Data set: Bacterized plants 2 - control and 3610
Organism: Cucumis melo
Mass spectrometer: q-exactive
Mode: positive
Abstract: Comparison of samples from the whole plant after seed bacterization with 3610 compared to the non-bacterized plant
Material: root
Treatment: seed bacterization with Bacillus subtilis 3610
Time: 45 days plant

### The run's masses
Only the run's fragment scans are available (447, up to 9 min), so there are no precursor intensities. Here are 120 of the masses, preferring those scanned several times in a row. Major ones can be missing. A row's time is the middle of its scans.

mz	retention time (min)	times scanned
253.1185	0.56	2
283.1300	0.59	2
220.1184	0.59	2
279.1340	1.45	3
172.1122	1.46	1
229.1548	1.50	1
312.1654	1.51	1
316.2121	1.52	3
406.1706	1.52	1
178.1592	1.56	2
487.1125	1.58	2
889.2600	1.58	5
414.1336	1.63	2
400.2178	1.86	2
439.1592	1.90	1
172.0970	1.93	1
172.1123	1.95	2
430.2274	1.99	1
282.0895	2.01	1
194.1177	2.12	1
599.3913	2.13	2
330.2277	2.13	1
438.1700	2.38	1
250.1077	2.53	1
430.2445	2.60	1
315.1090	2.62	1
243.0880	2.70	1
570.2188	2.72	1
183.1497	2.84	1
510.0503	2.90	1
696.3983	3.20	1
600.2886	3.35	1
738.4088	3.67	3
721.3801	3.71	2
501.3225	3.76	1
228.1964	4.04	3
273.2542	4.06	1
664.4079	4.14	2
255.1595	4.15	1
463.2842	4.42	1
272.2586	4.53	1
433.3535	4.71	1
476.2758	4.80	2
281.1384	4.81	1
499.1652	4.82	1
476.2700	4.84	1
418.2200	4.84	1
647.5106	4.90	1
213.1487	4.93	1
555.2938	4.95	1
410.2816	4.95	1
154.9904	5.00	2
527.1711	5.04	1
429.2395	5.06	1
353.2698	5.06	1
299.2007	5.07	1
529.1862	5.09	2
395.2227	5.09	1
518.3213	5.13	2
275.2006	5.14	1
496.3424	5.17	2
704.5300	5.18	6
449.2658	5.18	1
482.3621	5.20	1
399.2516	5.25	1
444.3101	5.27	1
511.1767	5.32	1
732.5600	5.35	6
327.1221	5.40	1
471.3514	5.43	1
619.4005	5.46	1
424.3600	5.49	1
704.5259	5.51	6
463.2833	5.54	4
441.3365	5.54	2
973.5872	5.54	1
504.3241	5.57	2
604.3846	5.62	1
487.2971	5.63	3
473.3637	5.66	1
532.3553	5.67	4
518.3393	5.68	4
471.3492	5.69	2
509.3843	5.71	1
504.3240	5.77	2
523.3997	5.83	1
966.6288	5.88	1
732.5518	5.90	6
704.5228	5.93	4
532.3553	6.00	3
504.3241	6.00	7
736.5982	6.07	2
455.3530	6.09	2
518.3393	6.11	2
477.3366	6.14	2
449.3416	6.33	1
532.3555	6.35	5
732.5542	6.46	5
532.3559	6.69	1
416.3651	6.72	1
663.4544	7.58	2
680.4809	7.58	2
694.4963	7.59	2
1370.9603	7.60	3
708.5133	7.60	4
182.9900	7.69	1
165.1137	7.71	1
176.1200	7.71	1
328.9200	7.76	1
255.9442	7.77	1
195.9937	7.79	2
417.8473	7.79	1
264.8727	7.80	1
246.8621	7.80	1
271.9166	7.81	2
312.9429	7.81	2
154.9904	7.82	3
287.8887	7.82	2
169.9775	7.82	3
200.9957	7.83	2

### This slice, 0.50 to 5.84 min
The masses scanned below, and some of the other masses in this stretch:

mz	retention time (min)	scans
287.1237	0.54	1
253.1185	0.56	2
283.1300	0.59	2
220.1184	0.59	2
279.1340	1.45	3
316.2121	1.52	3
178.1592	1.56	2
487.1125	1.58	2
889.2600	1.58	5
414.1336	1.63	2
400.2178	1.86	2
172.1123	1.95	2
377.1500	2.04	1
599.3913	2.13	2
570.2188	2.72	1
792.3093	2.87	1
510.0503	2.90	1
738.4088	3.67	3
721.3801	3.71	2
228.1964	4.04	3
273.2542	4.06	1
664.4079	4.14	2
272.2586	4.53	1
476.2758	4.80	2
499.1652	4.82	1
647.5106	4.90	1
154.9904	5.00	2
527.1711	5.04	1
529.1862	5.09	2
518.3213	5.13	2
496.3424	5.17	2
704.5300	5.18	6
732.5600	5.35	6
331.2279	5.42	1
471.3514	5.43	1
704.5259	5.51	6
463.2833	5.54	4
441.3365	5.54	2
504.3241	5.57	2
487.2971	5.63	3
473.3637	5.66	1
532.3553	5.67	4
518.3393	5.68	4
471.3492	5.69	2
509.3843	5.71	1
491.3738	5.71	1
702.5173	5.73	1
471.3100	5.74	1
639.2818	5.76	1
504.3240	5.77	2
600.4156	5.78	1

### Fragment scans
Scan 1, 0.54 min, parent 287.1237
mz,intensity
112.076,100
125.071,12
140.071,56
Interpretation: Likely formula C12H18N2O6 ([M+H]+, ion C12H19N2O6+). (p = 0.84).
Peak formulas, by exact mass: m/z 112.076 C6H10NO+ | m/z 125.071 C6H9N2O+ | m/z 140.071 C7H10NO2+

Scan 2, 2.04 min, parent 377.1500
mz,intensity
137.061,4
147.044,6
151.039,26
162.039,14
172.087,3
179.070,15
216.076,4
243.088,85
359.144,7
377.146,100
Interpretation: Tentatively Riboflavin, Cc1cc2nc3c(=O)[nH]c(=O)nc-3n(CC(O)C(O)C(O)CO)c2cc1C (C17H20N4O6, [M+H]+). (p = 0.67).
Peak formulas, by exact mass: m/z 137.061 C8H9O2+ | m/z 147.044 C9H7O2+ | m/z 151.039 C8H7O3+ | m/z 172.087 C10H10N3+ | m/z 179.070 C10H11O3+ | m/z 216.076 C11H10N3O2+ | m/z 377.146 C17H21N4O6+ (precursor)
Structure candidates for C17H20N4O6 [M+H]+, most likely first: Riboflavin, Cc1cc2nc3c(=O)[nH]c(=O)nc-3n(CC(O)C(O)C(O)CO)c2cc1C (0.67) | Cc1cc2nc(-c3nnco3)c(=O)n(CC(O)C(O)C(O)CO)c2cc1C (0.09) | Cc1cc2nc3[nH]c(=O)n(CC(O)C(O)C(O)CO)c(=O)c3nc2cc1C (0.05) | Cc1cccc2c1nc1c(=O)n(C)c(=O)nc-1n2CC(O)C(O)C(O)CO (0.03) | other (0.16)

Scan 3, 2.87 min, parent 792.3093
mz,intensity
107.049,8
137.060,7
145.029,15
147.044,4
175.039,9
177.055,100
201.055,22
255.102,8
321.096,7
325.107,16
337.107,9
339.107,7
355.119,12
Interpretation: Best ion formula, uncertain: C38H50NO17+. Another ion of the same compound would help confirm this. (p = 0.72).
Peak formulas, by exact mass: m/z 107.049 C7H7O+ | m/z 137.060 C8H9O2+ | m/z 145.029 C9H5O2+ | m/z 147.044 C9H7O2+ | m/z 175.039 C10H7O3+ | m/z 177.055 C10H9O3+ | m/z 201.055 C12H9O3+ | m/z 255.102 C16H15O3+ | m/z 321.096 C16H17O7+ | m/z 325.107 C19H17O5+ | m/z 337.107 C20H17O5+ | m/z 339.107 C16H19O8+ | m/z 355.119 C20H19O6+

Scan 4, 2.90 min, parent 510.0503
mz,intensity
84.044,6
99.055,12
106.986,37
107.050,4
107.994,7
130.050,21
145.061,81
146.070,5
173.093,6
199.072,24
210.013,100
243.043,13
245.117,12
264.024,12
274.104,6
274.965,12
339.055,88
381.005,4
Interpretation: Low-mass fragments fit 130.050 C5H8NO3+, 99.055 C4H7N2O+, 84.044 C4H6NO+.

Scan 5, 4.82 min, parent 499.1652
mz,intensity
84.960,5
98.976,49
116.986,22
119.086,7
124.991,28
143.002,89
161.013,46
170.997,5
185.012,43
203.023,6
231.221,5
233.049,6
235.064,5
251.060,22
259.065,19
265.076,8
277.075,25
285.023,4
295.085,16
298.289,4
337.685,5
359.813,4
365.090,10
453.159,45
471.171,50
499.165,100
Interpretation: Neutral losses: CO to 471.171, CH2O2 to 453.159. Low-mass fragments fit 119.086 C9H11+. Tentative formulas, best first: C23H33O8P2+ 0.16.

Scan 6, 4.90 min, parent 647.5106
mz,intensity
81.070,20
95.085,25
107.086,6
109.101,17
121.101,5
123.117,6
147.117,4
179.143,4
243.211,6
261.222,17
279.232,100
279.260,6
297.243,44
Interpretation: Tentative formulas, best first: C36H71O9+ 0.52. If right, neutral C36H70O9, [M+H]+. Under C36H71O9+: fragments: 297.243 C18H33O3+, 279.232 C18H31O2+, 261.222 C18H29O+, 243.211 C18H27+, 179.143 C12H19O+, 147.117 C11H15+, 123.117 C9H15+, 121.101 C9H13+, 109.101 C8H13+, 107.086 C8H11+, 95.085 C7H11+, 81.070 C6H9+.

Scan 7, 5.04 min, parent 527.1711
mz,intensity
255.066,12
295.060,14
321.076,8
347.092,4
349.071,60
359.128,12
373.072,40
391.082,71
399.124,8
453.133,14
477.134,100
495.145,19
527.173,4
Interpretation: Neutral losses: CH4O to 495.145. Tentative formulas, best first: C31H27O8+ 0.58; C19H31N2O15+ 0.31. Under C31H27O8+: fragment formulas: 495.145 C30H23O7+, 477.134 C30H21O6+, 453.133 C28H21O6+, 399.124 C25H19O5+, 391.082 C22H15O7+, 373.072 C22H13O6+, 359.128 C23H19O4+, 349.071 C20H13O6+, 347.092 C21H15O5+, 321.076 C19H13O5+, 295.060 C17H11O5+, 255.066 C15H11O4+.

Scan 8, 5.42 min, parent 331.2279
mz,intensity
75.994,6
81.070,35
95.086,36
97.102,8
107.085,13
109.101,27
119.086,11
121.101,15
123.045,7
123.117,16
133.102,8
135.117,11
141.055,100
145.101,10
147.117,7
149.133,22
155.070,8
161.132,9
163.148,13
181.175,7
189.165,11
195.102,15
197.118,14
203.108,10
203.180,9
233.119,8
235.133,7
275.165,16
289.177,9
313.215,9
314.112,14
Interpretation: The ion is C21H31O3+. (p = 1.00).
Peak formulas, by exact mass: m/z 81.070 C6H9+ | m/z 95.086 C7H11+ | m/z 97.102 C7H13+ | m/z 107.085 C8H11+ | m/z 109.101 C8H13+ | m/z 119.086 C9H11+ | m/z 121.101 C9H13+ | m/z 123.045 C7H7O2+ | m/z 123.117 C9H15+ | m/z 133.102 C10H13+ | m/z 135.117 C10H15+ | m/z 141.055 C7H9O3+ | m/z 145.101 C11H13+ | m/z 147.117 C11H15+ | m/z 149.133 C11H17+ | m/z 155.070 C8H11O3+ | m/z 161.132 C12H17+ | m/z 163.148 C12H19+ | m/z 189.165 C14H21+ | m/z 195.102 C11H15O3+ | m/z 197.118 C11H17O3+ | m/z 203.108 C13H15O2+ | m/z 203.180 C15H23+ | m/z 233.119 C14H17O3+ | m/z 235.133 C14H19O3+ | m/z 275.165 C17H23O3+ | m/z 313.215 C21H29O2+

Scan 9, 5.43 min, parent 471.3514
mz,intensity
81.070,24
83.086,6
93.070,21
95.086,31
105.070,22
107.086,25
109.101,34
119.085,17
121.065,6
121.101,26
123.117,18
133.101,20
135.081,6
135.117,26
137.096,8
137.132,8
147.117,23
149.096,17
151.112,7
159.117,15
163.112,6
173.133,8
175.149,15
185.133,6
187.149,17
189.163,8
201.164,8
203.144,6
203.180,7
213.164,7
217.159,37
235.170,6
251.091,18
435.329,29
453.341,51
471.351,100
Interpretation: The ion is C30H47O4+. (p = 1.00).
Peak formulas, by exact mass: m/z 81.070 C6H9+ | m/z 83.086 C6H11+ | m/z 93.070 C7H9+ | m/z 95.086 C7H11+ | m/z 105.070 C8H9+ | m/z 107.086 C8H11+ | m/z 109.101 C8H13+ | m/z 119.085 C9H11+ | m/z 121.065 C8H9O+ | m/z 121.101 C9H13+ | m/z 123.117 C9H15+ | m/z 133.101 C10H13+ | m/z 135.081 C9H11O+ | m/z 135.117 C10H15+ | m/z 137.096 C9H13O+ | m/z 137.132 C10H17+ | m/z 147.117 C11H15+ | m/z 149.096 C10H13O+ | m/z 151.112 C10H15O+ | m/z 159.117 C12H15+ | m/z 163.112 C11H15O+ | m/z 173.133 C13H17+ | m/z 175.149 C13H19+ | m/z 185.133 C14H17+ | m/z 187.149 C14H19+ | m/z 189.163 C14H21+ | m/z 201.164 C15H21+ | m/z 203.144 C14H19O+ | m/z 203.180 C15H23+ | m/z 213.164 C16H21+ | m/z 217.159 C15H21O+ | m/z 235.170 C15H23O2+ | m/z 435.329 C30H43O2+ | m/z 471.351 C30H47O4+ (precursor)

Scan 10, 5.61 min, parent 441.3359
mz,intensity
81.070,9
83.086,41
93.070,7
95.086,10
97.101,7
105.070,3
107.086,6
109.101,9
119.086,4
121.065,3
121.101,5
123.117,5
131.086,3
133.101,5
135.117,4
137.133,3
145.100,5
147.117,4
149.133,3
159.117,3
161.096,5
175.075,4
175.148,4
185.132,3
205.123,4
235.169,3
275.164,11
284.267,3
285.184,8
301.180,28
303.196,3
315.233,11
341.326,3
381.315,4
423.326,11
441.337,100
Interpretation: The ion is C29H45O3+. (p = 0.99).
Peak formulas, by exact mass: m/z 81.070 C6H9+ | m/z 83.086 C6H11+ | m/z 93.070 C7H9+ | m/z 95.086 C7H11+ | m/z 97.101 C7H13+ | m/z 105.070 C8H9+ | m/z 107.086 C8H11+ | m/z 109.101 C8H13+ | m/z 119.086 C9H11+ | m/z 121.065 C8H9O+ | m/z 121.101 C9H13+ | m/z 123.117 C9H15+ | m/z 131.086 C10H11+ | m/z 133.101 C10H13+ | m/z 135.117 C10H15+ | m/z 137.133 C10H17+ | m/z 145.100 C11H13+ | m/z 147.117 C11H15+ | m/z 149.133 C11H17+ | m/z 159.117 C12H15+ | m/z 161.096 C11H13O+ | m/z 175.075 C11H11O2+ | m/z 175.148 C13H19+ | m/z 185.132 C14H17+ | m/z 205.123 C13H17O2+ | m/z 235.169 C15H23O2+ | m/z 275.164 C17H23O3+ | m/z 285.184 C19H25O2+ | m/z 301.180 C19H25O3+ | m/z 303.196 C19H27O3+ | m/z 315.233 C21H31O2+ | m/z 381.315 C27H41O+ | m/z 423.326 C29H43O2+ | m/z 441.337 C29H45O3+ (precursor)

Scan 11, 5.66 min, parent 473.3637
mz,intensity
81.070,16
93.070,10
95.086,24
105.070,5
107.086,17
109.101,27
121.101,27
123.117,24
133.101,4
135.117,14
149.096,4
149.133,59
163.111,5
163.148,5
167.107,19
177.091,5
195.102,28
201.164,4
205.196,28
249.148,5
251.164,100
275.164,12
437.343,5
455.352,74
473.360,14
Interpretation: Level 3: related to the [M+H-H2O]+ ion of Asiatic Acid, CC1CCC2(C(=O)O)CCC3(C)C(=CCC4C5(C)CC(O)C(O)C(C)(CO)C5CCC43C)C2C1C, with +H2 (+2.0157 Da). Ion formula C30H49O4+. Most simply two more hydrogens (a reduced form), position undetermined. The link is tentative.
Peak formulas, by exact mass: m/z 81.070 C6H9+ | m/z 93.070 C7H9+ | m/z 95.086 C7H11+ | m/z 105.070 C8H9+ | m/z 107.086 C8H11+ | m/z 109.101 C8H13+ | m/z 121.101 C9H13+ | m/z 123.117 C9H15+ | m/z 133.101 C10H13+ | m/z 135.117 C10H15+ | m/z 149.096 C10H13O+ | m/z 149.133 C11H17+ | m/z 163.111 C11H15O+ | m/z 163.148 C12H19+ | m/z 167.107 C10H15O2+ | m/z 177.091 C11H13O2+ | m/z 195.102 C11H15O3+ | m/z 201.164 C15H21+ | m/z 205.196 C15H25+ | m/z 249.148 C15H21O3+ | m/z 251.164 C15H23O3+ | m/z 455.352 C30H47O3+ | m/z 473.360 C30H49O4+ (precursor)

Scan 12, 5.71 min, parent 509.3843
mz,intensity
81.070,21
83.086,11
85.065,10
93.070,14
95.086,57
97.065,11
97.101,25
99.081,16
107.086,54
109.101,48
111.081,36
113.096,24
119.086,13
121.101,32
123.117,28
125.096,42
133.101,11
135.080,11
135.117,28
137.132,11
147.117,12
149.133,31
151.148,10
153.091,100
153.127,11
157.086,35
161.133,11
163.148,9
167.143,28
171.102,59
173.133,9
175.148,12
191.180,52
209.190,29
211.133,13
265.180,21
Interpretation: The ion is C30H53O6+. (p = 1.00).
Peak formulas, by exact mass: m/z 81.070 C6H9+ | m/z 83.086 C6H11+ | m/z 85.065 C5H9O+ | m/z 93.070 C7H9+ | m/z 95.086 C7H11+ | m/z 97.065 C6H9O+ | m/z 97.101 C7H13+ | m/z 99.081 C6H11O+ | m/z 107.086 C8H11+ | m/z 109.101 C8H13+ | m/z 111.081 C7H11O+ | m/z 113.096 C7H13O+ | m/z 119.086 C9H11+ | m/z 121.101 C9H13+ | m/z 123.117 C9H15+ | m/z 125.096 C8H13O+ | m/z 133.101 C10H13+ | m/z 135.080 C9H11O+ | m/z 135.117 C10H15+ | m/z 137.132 C10H17+ | m/z 147.117 C11H15+ | m/z 149.133 C11H17+ | m/z 151.148 C11H19+ | m/z 153.091 C9H13O2+ | m/z 153.127 C10H17O+ | m/z 157.086 C8H13O3+ | m/z 161.133 C12H17+ | m/z 163.148 C12H19+ | m/z 167.143 C11H19O+ | m/z 171.102 C9H15O3+ | m/z 173.133 C13H17+ | m/z 175.148 C13H19+ | m/z 191.180 C14H23+ | m/z 209.190 C14H25O+ | m/z 211.133 C12H19O3+ | m/z 265.180 C16H25O3+

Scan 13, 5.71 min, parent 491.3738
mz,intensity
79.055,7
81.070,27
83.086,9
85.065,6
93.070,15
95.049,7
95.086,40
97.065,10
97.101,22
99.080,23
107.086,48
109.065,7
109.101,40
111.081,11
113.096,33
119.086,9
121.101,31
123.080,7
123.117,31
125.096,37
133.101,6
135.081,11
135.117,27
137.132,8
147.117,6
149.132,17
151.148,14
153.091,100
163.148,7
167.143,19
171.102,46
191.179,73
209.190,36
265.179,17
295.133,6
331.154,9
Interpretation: The ion is C30H51O5+. (p = 0.99).
Peak formulas, by exact mass: m/z 79.055 C6H7+ | m/z 81.070 C6H9+ | m/z 83.086 C6H11+ | m/z 85.065 C5H9O+ | m/z 93.070 C7H9+ | m/z 95.049 C6H7O+ | m/z 95.086 C7H11+ | m/z 97.065 C6H9O+ | m/z 97.101 C7H13+ | m/z 99.080 C6H11O+ | m/z 107.086 C8H11+ | m/z 109.065 C7H9O+ | m/z 109.101 C8H13+ | m/z 111.081 C7H11O+ | m/z 113.096 C7H13O+ | m/z 119.086 C9H11+ | m/z 121.101 C9H13+ | m/z 123.080 C8H11O+ | m/z 123.117 C9H15+ | m/z 125.096 C8H13O+ | m/z 133.101 C10H13+ | m/z 135.081 C9H11O+ | m/z 135.117 C10H15+ | m/z 137.132 C10H17+ | m/z 147.117 C11H15+ | m/z 149.132 C11H17+ | m/z 151.148 C11H19+ | m/z 153.091 C9H13O2+ | m/z 163.148 C12H19+ | m/z 167.143 C11H19O+ | m/z 171.102 C9H15O3+ | m/z 191.179 C14H23+ | m/z 209.190 C14H25O+ | m/z 265.179 C16H25O3+

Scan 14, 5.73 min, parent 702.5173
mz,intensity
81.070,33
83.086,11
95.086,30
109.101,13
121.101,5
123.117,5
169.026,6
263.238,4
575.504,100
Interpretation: Low-mass fragments fit 109.101 C8H13+, 95.086 C7H11+, 83.086 C6H11+, 81.070 C6H9+. Tentative formulas, best first: C38H72NO10+ 0.37.

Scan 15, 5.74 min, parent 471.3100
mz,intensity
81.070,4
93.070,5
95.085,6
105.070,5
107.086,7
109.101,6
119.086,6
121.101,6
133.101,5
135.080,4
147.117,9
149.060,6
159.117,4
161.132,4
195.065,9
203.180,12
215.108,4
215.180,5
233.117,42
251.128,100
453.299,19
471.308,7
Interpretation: The ion is C29H43O5+. (p = 1.00).
Peak formulas, by exact mass: m/z 81.070 C6H9+ | m/z 93.070 C7H9+ | m/z 95.085 C7H11+ | m/z 105.070 C8H9+ | m/z 107.086 C8H11+ | m/z 109.101 C8H13+ | m/z 119.086 C9H11+ | m/z 121.101 C9H13+ | m/z 133.101 C10H13+ | m/z 135.080 C9H11O+ | m/z 147.117 C11H15+ | m/z 149.060 C9H9O2+ | m/z 159.117 C12H15+ | m/z 161.132 C12H17+ | m/z 195.065 C10H11O4+ | m/z 203.180 C15H23+ | m/z 215.108 C14H15O2+ | m/z 215.180 C16H23+ | m/z 233.117 C14H17O3+ | m/z 251.128 C14H19O4+ | m/z 453.299 C29H41O4+ | m/z 471.308 C29H43O5+ (precursor)

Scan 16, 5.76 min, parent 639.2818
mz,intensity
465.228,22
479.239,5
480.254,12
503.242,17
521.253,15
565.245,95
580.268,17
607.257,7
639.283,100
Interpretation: Best ion formula, uncertain: C36H39N4O7+. (p = 0.61).
Peak formulas, by exact mass: m/z 480.254 C32H34NO3+ | m/z 565.245 C33H33N4O5+ | m/z 607.257 C35H35N4O6+ | m/z 639.283 C36H39N4O7+ (precursor)

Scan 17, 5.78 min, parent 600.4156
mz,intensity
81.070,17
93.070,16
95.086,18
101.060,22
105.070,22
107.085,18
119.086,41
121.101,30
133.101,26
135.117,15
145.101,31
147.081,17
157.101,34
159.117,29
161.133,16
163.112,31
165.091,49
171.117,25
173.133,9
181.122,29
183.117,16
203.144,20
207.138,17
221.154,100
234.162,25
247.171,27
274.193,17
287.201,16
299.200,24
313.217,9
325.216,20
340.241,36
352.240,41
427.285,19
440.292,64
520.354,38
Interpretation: Best ion formula, uncertain: C40H55O4+. The selected precursor is its M+1 isotope peak. (p = 0.84)

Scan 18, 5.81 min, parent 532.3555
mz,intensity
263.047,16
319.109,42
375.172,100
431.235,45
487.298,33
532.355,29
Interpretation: Neutral losses: C2H7N to 487.298. Tentative formulas, best first: C31H51NO4P+ 0.20.

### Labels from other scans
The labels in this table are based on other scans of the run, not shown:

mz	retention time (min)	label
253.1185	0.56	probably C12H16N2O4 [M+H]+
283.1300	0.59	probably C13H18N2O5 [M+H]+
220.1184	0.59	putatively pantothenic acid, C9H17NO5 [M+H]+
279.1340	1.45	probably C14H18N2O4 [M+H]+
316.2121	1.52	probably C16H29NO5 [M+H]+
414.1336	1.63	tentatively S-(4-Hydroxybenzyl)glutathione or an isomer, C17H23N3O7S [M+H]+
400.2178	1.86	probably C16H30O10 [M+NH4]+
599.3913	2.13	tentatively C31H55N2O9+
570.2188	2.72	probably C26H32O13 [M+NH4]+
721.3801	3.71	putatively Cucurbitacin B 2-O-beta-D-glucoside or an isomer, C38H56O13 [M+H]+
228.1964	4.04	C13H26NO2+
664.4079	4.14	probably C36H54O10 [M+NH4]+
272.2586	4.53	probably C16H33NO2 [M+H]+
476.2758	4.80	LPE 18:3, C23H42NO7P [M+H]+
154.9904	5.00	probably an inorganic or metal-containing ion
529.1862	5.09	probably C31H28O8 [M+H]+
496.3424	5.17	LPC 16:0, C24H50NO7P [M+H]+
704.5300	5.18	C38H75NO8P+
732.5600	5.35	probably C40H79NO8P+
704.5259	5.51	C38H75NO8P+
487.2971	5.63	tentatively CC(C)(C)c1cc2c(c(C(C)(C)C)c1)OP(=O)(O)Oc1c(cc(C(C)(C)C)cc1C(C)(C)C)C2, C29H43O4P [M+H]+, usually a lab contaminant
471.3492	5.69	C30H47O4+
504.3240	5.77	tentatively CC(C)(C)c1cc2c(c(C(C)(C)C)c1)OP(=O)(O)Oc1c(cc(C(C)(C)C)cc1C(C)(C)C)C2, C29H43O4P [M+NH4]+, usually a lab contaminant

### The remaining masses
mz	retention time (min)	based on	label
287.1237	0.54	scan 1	probably C12H18N2O6 [M+H]+
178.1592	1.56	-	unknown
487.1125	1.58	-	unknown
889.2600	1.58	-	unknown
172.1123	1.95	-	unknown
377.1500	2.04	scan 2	tentatively Riboflavin, C17H20N4O6 [M+H]+
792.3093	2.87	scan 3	tentatively C38H50NO17+
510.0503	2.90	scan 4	unknown
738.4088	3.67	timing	probably [M+NH4]+ of the molecule that gives 721.3801 (putatively Cucurbitacin B 2-O-beta-D-glucoside or an isomer)
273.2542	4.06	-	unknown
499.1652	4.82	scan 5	unknown
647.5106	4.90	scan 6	unknown
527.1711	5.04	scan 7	unknown
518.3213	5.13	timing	probably [M+Na]+ of the molecule that gives 496.3424 (LPC 16:0)
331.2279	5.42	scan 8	C21H31O3+
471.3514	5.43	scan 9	C30H47O4+
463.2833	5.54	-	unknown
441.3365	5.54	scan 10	C29H45O3+
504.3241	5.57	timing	probably [M+NH4]+ of the molecule that gives 487.2971 (C29H43O4P), usually a lab contaminant
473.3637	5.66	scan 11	C30H49O4+
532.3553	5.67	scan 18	unknown
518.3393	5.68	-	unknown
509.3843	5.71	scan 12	C30H53O6+
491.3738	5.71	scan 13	C30H51O5+
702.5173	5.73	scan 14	unknown
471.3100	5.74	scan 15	C29H43O5+
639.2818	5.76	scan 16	tentatively C36H39N4O7+
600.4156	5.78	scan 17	perhaps an isotope peak of C40H55O4+

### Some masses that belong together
- At 3.71 min, 2 masses probably come from one molecule, putatively Cucurbitacin B 2-O-beta-D-glucoside or an isomer (C38H56O13): 721.3801 [M+H]+ and 738.4088 [M+NH4]+.
- At 5.17 min, 2 masses probably come from one molecule, LPC 16:0 (C24H50NO7P): 496.3424 [M+H]+ and 518.3213 [M+Na]+.
- At 5.63 min, 2 masses probably come from one molecule, tentatively CC(C)(C)c1cc2c(c(C(C)(C)C)c1)OP(=O)(O)Oc1c(cc(C(C)(C)C)cc1C(C)(C)C)C2 (C29H43O4P), usually a lab contaminant: 487.2971 [M+H]+ and 504.3241 [M+NH4]+.